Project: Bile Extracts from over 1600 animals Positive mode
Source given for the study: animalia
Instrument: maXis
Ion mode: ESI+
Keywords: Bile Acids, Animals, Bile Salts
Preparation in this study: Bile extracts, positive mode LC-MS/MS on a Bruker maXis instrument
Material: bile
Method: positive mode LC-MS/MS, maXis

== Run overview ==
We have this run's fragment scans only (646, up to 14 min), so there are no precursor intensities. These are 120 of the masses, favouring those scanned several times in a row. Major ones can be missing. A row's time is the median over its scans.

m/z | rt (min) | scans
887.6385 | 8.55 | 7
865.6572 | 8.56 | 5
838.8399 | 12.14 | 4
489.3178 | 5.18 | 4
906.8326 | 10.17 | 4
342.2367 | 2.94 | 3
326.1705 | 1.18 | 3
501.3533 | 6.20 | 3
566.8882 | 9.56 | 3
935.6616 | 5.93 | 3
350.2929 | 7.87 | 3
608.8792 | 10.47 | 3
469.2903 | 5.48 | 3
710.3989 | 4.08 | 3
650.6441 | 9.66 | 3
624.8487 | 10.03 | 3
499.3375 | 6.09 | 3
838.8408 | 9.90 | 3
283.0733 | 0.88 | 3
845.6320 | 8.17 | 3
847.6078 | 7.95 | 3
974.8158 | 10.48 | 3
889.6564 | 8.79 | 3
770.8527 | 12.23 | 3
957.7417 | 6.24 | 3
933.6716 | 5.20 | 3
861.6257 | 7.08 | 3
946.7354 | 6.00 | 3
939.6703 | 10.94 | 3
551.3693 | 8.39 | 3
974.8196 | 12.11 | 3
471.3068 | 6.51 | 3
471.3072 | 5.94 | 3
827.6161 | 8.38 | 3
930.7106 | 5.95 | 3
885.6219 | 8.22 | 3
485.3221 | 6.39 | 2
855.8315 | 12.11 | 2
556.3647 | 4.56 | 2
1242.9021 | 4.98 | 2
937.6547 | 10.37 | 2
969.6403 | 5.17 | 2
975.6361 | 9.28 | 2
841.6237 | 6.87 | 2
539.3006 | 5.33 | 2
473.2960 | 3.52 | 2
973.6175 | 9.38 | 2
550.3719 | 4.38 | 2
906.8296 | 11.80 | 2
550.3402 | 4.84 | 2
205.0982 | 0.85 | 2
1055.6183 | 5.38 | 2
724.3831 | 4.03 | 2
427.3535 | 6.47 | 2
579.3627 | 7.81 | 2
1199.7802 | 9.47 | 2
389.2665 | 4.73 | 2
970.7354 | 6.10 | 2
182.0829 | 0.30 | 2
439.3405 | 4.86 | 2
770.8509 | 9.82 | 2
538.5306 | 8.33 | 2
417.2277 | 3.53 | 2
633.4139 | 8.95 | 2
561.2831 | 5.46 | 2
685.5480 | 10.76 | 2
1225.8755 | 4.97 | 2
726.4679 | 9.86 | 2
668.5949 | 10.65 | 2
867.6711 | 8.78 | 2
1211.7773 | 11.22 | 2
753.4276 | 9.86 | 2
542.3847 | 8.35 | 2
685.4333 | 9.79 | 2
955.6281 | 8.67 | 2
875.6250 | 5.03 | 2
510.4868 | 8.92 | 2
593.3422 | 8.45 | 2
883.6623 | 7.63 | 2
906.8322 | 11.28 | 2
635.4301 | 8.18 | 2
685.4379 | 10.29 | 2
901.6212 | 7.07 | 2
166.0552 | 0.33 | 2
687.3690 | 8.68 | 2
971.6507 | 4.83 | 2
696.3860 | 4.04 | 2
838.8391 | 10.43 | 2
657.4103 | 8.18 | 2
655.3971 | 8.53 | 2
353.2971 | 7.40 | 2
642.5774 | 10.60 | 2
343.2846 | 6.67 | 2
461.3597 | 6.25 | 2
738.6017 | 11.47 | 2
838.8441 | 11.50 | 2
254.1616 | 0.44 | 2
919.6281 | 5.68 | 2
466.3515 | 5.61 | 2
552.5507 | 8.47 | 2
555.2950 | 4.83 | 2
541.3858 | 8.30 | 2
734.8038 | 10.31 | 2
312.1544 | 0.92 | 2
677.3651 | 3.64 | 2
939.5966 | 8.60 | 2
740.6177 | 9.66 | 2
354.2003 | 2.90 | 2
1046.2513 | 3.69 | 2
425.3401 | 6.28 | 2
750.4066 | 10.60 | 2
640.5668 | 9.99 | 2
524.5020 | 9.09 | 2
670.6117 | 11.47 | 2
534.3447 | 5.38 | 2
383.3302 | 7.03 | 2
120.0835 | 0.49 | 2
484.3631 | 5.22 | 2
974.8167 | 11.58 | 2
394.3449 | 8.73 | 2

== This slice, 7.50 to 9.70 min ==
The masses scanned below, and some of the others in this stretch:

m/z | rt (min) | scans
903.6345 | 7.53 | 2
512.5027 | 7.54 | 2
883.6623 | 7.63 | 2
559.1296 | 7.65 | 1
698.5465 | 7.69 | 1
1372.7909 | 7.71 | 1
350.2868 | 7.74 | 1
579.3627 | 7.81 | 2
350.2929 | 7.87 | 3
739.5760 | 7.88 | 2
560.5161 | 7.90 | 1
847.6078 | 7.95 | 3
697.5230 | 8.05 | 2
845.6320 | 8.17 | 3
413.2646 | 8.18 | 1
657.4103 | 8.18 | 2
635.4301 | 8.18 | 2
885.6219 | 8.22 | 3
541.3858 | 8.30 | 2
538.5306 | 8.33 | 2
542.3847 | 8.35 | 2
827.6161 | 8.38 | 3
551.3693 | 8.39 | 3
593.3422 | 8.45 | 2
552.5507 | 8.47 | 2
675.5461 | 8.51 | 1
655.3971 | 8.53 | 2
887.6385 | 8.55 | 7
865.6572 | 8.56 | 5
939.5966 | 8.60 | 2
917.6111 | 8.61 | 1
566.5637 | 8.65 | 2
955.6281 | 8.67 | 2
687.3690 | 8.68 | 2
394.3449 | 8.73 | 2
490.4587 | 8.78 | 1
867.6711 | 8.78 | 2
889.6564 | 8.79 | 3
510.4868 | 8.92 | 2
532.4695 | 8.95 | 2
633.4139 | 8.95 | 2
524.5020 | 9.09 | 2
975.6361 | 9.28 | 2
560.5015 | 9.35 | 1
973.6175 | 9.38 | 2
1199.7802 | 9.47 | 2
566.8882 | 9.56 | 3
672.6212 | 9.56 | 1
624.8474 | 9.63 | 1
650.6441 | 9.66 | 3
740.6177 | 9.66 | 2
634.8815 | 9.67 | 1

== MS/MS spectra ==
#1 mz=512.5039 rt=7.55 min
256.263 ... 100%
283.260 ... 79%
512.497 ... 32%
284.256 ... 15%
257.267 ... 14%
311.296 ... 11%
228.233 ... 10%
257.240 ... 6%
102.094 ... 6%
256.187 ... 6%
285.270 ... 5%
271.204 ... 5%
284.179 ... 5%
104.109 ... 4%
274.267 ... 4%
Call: The ion is C32H66NO3+. A better scan would help confirm this.
Annotated peaks:
228.233 C14H30NO+
256.263 C16H34NO+
311.296 C20H39O2+

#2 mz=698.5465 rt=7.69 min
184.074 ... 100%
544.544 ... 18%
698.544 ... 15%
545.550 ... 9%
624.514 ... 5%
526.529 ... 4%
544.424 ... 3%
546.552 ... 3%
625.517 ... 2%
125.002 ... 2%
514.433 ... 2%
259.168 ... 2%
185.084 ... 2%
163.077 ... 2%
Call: Likely inorganic or metal-containing ion.

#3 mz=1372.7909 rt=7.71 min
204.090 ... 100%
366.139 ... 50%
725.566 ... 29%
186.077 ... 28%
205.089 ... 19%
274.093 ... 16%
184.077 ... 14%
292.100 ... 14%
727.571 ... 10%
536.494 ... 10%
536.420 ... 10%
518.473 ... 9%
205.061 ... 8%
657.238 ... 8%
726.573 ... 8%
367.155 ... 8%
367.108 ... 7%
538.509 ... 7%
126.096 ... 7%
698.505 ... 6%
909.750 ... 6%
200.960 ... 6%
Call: Best ion formula, uncertain: C65H118N3O27+.
Annotated peaks:
184.077 C12H10NO+
186.077 C8H12NO4+
205.061 C10H9N2O3+
274.093 C11H16NO7+
367.155 C22H23O5+
Structure candidates for C65H117N3O27 [M+H]+, most likely first:
CCCCCCCCCCCCCC=CC(O)C(COC1OC(CO)C(OC2OC(CO)C(OC3OC(CO)C(O)C(O)C3NC(C)=O)C(OC3(C(=O)O)CC(O)C(NC(=O)CO)C(C(O)C(O)CO)O3)C2O)C(O)C1O)NC(=O)CCCCCCCCCCCCCCC (0.20)
GM2 t18:0/16:1, CCCCCCC=CCCCCCCCC(=O)NC(COC1OC(CO)C(OC2OC(CO)C(OC3OC(CO)C(O)C(O)C3NC(C)=O)C(OC3(C(=O)O)CC(O)C(NC(C)=O)C(C(O)C(O)CO)O3)C2O)C(O)C1O)C(O)C(O)CCCCCCCCCCCCCC (0.16)
something else (0.64)

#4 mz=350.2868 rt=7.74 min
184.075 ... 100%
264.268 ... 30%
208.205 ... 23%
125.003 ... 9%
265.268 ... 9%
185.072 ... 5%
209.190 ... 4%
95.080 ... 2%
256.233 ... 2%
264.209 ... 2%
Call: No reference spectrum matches. Candidate ion formulas, none certain: C18H40NO5+, score 0.09.

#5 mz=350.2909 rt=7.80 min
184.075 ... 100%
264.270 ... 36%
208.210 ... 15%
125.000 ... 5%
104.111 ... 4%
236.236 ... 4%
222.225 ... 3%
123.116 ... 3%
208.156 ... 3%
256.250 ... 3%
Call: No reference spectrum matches. Candidate ion formulas, none certain: C18H40NO5+, score 0.28.

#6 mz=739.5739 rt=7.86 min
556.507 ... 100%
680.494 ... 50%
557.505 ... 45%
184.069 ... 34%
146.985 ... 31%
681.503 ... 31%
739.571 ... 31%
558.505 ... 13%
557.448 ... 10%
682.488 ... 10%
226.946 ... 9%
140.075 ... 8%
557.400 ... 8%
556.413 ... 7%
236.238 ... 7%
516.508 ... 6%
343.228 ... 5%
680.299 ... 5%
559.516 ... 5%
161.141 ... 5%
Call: Probably SM 35:1;O2, C40H81N2O6P, as [M+Na]+. A better scan would help confirm this.
Annotated peaks:
146.985 C4H4O4P+
236.238 C16H30N+
559.516 C34H68N2NaO2+
681.503 C36H71N2NaO6P+
739.571 precursor

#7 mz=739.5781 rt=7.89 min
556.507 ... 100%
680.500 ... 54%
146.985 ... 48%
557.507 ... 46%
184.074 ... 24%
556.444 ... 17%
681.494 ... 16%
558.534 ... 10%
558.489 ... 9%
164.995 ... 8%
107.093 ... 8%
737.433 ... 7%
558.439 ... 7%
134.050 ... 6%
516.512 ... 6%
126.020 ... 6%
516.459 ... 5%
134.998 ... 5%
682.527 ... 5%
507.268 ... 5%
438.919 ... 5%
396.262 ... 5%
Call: C40H81N2NaO6P+; most likely C40H81N2O6P as [M+Na]+. No structure assigned.
Annotated peaks:
146.985 C4H4O4P+
516.459 C30H63NO3P+
558.489 C34H65NNaO3+
680.500 C37H72NNaO6P+
681.494 C36H71N2NaO6P+

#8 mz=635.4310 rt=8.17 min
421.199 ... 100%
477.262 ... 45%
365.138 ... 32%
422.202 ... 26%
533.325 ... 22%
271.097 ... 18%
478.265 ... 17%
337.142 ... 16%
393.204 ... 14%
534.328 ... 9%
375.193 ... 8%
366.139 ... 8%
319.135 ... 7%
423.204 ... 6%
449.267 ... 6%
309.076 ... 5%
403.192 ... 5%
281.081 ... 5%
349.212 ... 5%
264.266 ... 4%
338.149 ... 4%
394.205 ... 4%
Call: C40H59O6+; most likely C40H58O6 as [M+H]+. No structure assigned.
Annotated peaks:
271.097 C16H15O4+
281.081 C17H13O4+
309.076 C18H13O5+
319.135 C21H19O3+
337.142 C21H21O4+
365.138 C22H21O5+
393.204 C25H29O4+
449.267 C29H37O4+
477.262 C30H37O5+
533.325 C34H45O5+

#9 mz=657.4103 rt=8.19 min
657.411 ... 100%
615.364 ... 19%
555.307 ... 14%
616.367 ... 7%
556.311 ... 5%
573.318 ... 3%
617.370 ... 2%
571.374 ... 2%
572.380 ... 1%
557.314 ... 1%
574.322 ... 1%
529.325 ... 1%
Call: Elutes with scan 8, and the two masses fit one molecule, C40H58O6, as [M+H]+ there and [M+Na]+ here. The ion is then C40H58NaO6+.
Annotated peaks:
555.307 C34H44NaO5+
571.374 C36H52NaO4+
573.318 C34H46NaO6+
615.364 C37H52NaO6+
657.411 precursor

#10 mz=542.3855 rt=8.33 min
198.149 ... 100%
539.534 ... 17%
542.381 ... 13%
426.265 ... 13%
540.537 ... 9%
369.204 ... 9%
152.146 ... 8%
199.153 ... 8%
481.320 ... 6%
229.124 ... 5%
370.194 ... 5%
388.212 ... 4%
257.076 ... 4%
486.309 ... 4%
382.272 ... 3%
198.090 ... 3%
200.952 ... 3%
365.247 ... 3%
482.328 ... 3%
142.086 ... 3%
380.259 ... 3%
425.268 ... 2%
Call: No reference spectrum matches. Candidate ion formulas, none certain: C33H52NO5+, score 0.09.

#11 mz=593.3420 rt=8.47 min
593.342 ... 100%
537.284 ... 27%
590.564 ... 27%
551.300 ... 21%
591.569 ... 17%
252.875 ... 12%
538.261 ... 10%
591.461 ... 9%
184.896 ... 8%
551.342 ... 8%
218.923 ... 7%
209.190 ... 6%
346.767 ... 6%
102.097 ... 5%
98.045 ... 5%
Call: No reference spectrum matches. Formula: undetermined. Losses from the precursor: C3H6 to 551.300, C4H8 to 537.284.

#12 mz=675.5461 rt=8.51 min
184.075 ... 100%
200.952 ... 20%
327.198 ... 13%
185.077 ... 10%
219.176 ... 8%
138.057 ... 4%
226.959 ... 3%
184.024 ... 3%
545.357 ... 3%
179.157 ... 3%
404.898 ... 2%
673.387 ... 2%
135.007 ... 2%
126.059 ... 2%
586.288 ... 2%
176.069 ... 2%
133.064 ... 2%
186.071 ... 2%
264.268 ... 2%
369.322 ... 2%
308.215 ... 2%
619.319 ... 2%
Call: Level 3: SM 32:1;O2 | C37H75N2O6P | [M+H]+. Sum composition; the individual chains are not resolved.
Annotated peaks:
219.176 C15H23O+

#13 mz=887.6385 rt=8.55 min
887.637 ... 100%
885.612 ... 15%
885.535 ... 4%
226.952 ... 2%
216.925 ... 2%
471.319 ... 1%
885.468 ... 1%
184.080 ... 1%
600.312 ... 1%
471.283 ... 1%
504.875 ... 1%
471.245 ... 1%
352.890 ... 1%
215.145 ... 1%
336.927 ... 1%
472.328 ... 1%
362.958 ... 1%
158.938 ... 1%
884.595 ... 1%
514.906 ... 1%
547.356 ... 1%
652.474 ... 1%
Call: Best ion formula, uncertain: C54H88NaO8+. This ion alone may not settle the call.

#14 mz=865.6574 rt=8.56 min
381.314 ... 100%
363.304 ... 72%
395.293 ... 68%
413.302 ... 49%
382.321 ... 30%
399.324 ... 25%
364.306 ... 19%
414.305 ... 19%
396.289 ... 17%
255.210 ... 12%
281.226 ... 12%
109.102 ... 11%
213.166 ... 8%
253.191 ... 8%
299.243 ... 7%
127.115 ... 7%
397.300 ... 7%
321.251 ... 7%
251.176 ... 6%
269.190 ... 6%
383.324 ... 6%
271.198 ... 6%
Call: Best ion formula, uncertain: C54H89O8+. This ion alone may not settle the call.
Annotated peaks:
109.102 C8H13+
213.166 C16H21+
255.210 C19H27+
269.190 C19H25O+
281.226 C21H29+
363.304 C27H39+
381.314 C27H41O+
395.293 C27H39O2+
399.324 C27H43O2+

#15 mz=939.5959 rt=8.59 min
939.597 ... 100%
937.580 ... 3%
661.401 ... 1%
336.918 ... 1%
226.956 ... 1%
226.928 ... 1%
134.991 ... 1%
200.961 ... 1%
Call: Best ion formula, uncertain: C51H88O13P+. A better scan would help confirm this.

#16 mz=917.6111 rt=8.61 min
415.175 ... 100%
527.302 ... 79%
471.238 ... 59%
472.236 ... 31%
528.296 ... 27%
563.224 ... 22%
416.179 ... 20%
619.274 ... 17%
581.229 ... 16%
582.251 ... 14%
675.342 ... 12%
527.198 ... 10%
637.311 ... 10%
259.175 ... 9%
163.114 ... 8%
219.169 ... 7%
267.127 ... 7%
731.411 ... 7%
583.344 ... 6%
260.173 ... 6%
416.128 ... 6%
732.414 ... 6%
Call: Tentatively CC(C)(C)c1cc(CCC(=O)OCC(CO)(COC(=O)CCc2cc(C(C)(C)C)c(O)c(C(C)(C)C)c2)COC(=O)CCc2cc(C(C)(C)C)c(O)c(C(C)(C)C)c2)cc(C(C)(C)C)c1O (C56H84O10, [M+H]+). A better scan would help confirm this.
Annotated peaks:
415.175 C23H27O7+
471.238 C27H35O7+
527.198 C28H31O10+
527.302 C31H43O7+
583.344 C38H47O5+
Structure candidates for C56H84O10 [M+H]+, most likely first:
CC(C)(C)c1cc(CCC(=O)OCC(CO)(COC(=O)CCc2cc(C(C)(C)C)c(O)c(C(C)(C)C)c2)COC(=O)CCc2cc(C(C)(C)C)c(O)c(C(C)(C)C)c2)cc(C(C)(C)C)c1O (0.68)
something else (0.32)

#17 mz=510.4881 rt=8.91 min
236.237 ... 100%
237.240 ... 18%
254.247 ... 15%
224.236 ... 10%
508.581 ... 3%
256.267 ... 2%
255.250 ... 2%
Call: Probably Cer 32:1;O2, C32H63NO3, as [M+H]+.
Annotated peaks:
236.237 C16H30N+
254.247 C16H32NO+

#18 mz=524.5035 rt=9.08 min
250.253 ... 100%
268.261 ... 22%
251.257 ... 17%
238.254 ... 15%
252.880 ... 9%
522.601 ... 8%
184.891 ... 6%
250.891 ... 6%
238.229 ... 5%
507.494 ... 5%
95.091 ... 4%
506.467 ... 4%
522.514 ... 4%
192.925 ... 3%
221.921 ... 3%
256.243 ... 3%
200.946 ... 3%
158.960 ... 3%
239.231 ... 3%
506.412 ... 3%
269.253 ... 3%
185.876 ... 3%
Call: A weak lead: Cer 33:1;O2, C33H65NO3, [M+H]+. A better scan would help confirm this.
Annotated peaks:
238.254 C16H32N+
250.253 C17H32N+

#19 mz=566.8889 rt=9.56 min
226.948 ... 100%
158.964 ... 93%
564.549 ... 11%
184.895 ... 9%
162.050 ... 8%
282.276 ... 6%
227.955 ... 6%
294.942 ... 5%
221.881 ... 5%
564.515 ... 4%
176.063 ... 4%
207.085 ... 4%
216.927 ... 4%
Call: Likely salt cluster ion.

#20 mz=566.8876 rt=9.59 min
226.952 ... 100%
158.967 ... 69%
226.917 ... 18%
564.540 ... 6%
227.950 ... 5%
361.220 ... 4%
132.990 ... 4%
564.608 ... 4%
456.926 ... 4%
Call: Likely salt cluster ion.

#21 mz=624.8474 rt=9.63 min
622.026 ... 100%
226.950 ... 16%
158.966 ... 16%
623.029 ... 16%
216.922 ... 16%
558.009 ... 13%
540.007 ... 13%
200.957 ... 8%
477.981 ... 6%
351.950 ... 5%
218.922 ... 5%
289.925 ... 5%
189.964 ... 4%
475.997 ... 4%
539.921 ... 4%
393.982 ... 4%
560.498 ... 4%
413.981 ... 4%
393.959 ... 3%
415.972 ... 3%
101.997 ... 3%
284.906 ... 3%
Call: Likely inorganic or metal-containing ion. A better scan would help confirm this.

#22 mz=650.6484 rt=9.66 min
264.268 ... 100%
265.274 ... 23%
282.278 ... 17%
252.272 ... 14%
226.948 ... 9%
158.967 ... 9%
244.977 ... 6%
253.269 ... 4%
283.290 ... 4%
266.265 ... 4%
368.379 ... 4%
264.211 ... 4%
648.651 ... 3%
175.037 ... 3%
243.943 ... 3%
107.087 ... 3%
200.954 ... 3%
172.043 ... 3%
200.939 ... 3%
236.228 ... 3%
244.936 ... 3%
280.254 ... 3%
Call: A weak lead: Cer 42:1;O2, C42H83NO3, [M+H]+. A better scan would help confirm this.
Annotated peaks:
264.268 C18H34N+
282.278 C18H36NO+

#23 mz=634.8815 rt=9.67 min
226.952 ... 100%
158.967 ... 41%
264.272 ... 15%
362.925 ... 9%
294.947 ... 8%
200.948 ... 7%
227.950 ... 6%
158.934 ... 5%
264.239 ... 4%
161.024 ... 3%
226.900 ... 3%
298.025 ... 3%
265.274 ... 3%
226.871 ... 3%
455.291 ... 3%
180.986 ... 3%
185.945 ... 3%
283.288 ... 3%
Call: Likely inorganic or metal-containing ion.

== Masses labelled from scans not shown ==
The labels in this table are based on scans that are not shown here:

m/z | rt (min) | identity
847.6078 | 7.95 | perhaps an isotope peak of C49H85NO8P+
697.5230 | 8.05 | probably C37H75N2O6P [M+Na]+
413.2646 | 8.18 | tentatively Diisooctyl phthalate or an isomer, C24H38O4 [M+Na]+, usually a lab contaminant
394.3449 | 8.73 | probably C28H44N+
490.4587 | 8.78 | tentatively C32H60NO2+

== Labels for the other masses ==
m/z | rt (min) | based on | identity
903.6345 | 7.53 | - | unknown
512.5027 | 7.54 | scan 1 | probably C32H66NO3+
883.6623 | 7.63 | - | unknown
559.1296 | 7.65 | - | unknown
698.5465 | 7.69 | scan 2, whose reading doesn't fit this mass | unknown
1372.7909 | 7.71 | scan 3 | tentatively C65H118N3O27+
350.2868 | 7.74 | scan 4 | unknown
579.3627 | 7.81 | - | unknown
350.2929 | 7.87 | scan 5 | unknown
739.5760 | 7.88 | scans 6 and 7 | likely SM 35:1;O2, C40H81N2O6P [M+Na]+
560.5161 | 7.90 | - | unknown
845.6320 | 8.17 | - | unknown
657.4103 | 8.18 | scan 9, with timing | probably [M+Na]+ of the molecule that gives 635.4301 (C40H58O6)
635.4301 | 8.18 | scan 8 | probably C40H58O6 [M+H]+
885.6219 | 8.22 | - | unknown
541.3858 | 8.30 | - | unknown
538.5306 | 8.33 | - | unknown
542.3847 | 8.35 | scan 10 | unknown
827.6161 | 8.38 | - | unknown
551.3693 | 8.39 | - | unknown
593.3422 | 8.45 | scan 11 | unknown
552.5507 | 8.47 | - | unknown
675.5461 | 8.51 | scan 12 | SM 32:1;O2, C37H75N2O6P [M+H]+
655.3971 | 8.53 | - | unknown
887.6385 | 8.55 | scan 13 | tentatively C54H88NaO8+
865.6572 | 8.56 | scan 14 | tentatively C54H89O8+
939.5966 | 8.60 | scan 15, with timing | tentatively C51H88O13P+, though it may just be [M+Na]+ of the molecule that gives 917.6111 (C56H84O10), usually a lab contaminant
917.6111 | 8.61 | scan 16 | tentatively CC(C)(C)c1cc(CCC(=O)OCC(CO)(COC(=O)CCc2cc(C(C)(C)C)c(O)c(C(C)(C)C)c2)COC(=O)CCc2cc(C(C)(C)C)c(O)c(C(C)(C)C)c2)cc(C(C)(C)C)c1O, C56H84O10 [M+H]+, usually a lab contaminant
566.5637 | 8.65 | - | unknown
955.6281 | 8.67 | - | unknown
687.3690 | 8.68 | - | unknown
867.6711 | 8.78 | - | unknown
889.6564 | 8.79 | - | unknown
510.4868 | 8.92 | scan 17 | likely Cer 32:1;O2, C32H63NO3 [M+H]+
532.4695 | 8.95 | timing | probably [M+Na]+ of the molecule that gives 510.4868 (likely Cer 32:1;O2)
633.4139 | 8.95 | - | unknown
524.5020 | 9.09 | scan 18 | tentatively Cer 33:1;O2, C33H65NO3 [M+H]+
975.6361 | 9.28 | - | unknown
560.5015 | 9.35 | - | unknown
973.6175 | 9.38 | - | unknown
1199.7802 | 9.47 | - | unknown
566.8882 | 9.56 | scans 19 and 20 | probably a salt cluster ion
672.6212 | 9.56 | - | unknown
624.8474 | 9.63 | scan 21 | probably an inorganic or metal-containing ion
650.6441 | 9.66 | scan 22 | tentatively Cer 42:1;O2, C42H83NO3 [M+H]+
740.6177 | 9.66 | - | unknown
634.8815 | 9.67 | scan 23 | probably an inorganic or metal-containing ion

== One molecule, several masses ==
- At 8.18 min, 2 masses probably come from one molecule, C40H58O6: 635.4301 [M+H]+ and 657.4103 [M+Na]+.
- At 8.92 min, 2 masses probably come from one molecule, likely Cer 32:1;O2 (C32H63NO3): 510.4868 [M+H]+ and 532.4695 [M+Na]+.